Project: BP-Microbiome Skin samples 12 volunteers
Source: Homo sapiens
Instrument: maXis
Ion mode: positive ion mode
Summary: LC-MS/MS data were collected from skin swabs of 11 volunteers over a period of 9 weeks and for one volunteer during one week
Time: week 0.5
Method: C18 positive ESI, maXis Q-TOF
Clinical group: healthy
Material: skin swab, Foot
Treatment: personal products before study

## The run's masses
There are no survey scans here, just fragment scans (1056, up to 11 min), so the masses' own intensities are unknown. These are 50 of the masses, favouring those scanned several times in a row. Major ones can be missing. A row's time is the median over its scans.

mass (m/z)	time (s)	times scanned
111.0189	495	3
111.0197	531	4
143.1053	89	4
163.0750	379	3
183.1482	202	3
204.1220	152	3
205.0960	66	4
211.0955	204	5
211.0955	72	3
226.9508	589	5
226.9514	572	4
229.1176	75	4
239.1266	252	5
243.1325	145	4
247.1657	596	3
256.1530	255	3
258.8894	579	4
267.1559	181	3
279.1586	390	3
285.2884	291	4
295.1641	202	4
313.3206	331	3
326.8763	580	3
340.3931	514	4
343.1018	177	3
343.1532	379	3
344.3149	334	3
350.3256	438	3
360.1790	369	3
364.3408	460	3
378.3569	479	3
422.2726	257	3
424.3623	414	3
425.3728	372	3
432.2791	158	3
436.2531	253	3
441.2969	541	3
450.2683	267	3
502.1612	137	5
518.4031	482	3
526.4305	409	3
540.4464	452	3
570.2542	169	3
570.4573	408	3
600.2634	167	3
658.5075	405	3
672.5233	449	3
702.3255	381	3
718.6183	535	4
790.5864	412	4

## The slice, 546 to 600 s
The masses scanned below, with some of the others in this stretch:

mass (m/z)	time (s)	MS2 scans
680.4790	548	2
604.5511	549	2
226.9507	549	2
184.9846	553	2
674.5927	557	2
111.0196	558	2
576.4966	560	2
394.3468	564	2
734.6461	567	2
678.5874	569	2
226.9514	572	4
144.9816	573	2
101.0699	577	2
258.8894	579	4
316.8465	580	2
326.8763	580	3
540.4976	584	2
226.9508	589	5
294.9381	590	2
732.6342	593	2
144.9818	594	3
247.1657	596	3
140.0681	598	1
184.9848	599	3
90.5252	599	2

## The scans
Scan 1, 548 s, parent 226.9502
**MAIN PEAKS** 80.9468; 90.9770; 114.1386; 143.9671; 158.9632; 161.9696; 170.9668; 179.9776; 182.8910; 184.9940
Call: Reads as salt cluster ion. A better scan would help confirm this.

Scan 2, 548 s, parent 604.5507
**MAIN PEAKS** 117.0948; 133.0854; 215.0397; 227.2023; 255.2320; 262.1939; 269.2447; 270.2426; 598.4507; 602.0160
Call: Ranked ion formulas (unconfirmed): C35H74NO6+, score 0.20.

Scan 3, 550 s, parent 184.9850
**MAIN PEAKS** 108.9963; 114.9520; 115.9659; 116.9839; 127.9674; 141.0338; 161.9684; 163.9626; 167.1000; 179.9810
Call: Reads as inorganic or metal-containing ion. A better scan would help confirm this.

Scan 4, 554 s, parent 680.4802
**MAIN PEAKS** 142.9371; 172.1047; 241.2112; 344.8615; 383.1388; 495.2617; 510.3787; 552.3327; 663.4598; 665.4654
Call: Ion formula probably C42H67NO4P+. A better scan would help confirm this.

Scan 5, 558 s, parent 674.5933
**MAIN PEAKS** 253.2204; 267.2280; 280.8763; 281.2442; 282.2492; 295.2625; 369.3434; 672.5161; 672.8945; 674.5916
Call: No confident match or formula.

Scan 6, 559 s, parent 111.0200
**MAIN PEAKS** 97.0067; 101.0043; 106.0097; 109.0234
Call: Ion formula probably C2H8O3P+. A better scan would help confirm this.

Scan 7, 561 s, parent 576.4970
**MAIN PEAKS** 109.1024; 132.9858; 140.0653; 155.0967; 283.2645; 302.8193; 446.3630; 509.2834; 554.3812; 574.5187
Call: Ion formula probably C34H67NNaO4+. This ion alone may not settle the call. Some main peaks are unassigned, so the spectrum may be mixed.

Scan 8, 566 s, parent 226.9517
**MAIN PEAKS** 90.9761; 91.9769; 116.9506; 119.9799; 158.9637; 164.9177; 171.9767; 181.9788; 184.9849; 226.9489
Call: Reads as salt cluster ion. A better scan would help confirm this.

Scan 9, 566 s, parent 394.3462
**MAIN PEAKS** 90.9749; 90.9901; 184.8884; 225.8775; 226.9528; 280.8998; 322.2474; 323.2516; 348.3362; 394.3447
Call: The ion is C28H44N+. A better scan would help confirm this. Some main peaks are unassigned, so the spectrum may be mixed.

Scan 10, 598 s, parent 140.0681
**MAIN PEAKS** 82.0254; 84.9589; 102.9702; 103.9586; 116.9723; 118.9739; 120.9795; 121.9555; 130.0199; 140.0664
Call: Ion formula probably C5H11NNaO2+. This ion alone may not settle the call. Some main peaks are unassigned, so the spectrum may be mixed.

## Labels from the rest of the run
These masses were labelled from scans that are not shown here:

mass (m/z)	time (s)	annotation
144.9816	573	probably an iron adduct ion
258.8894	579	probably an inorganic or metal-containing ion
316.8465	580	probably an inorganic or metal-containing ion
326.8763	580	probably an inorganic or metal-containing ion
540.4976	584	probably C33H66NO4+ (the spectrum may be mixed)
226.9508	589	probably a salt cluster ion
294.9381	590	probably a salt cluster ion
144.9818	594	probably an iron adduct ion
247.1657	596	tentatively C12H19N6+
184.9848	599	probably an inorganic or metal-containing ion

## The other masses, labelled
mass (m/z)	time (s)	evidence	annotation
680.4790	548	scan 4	tentatively C42H67NO4P+
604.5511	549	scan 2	unknown
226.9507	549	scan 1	probably a salt cluster ion
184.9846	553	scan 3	probably an inorganic or metal-containing ion
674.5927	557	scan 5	unknown
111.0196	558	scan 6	tentatively C2H8O3P+
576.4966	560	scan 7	tentatively C34H67NNaO4+ (the spectrum may be mixed)
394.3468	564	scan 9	probably C28H44N+ (the spectrum may be mixed)
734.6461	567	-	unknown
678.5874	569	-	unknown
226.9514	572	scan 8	probably a salt cluster ion
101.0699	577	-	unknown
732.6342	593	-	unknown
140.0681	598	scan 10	tentatively C5H11NNaO2+ (the spectrum may be mixed)
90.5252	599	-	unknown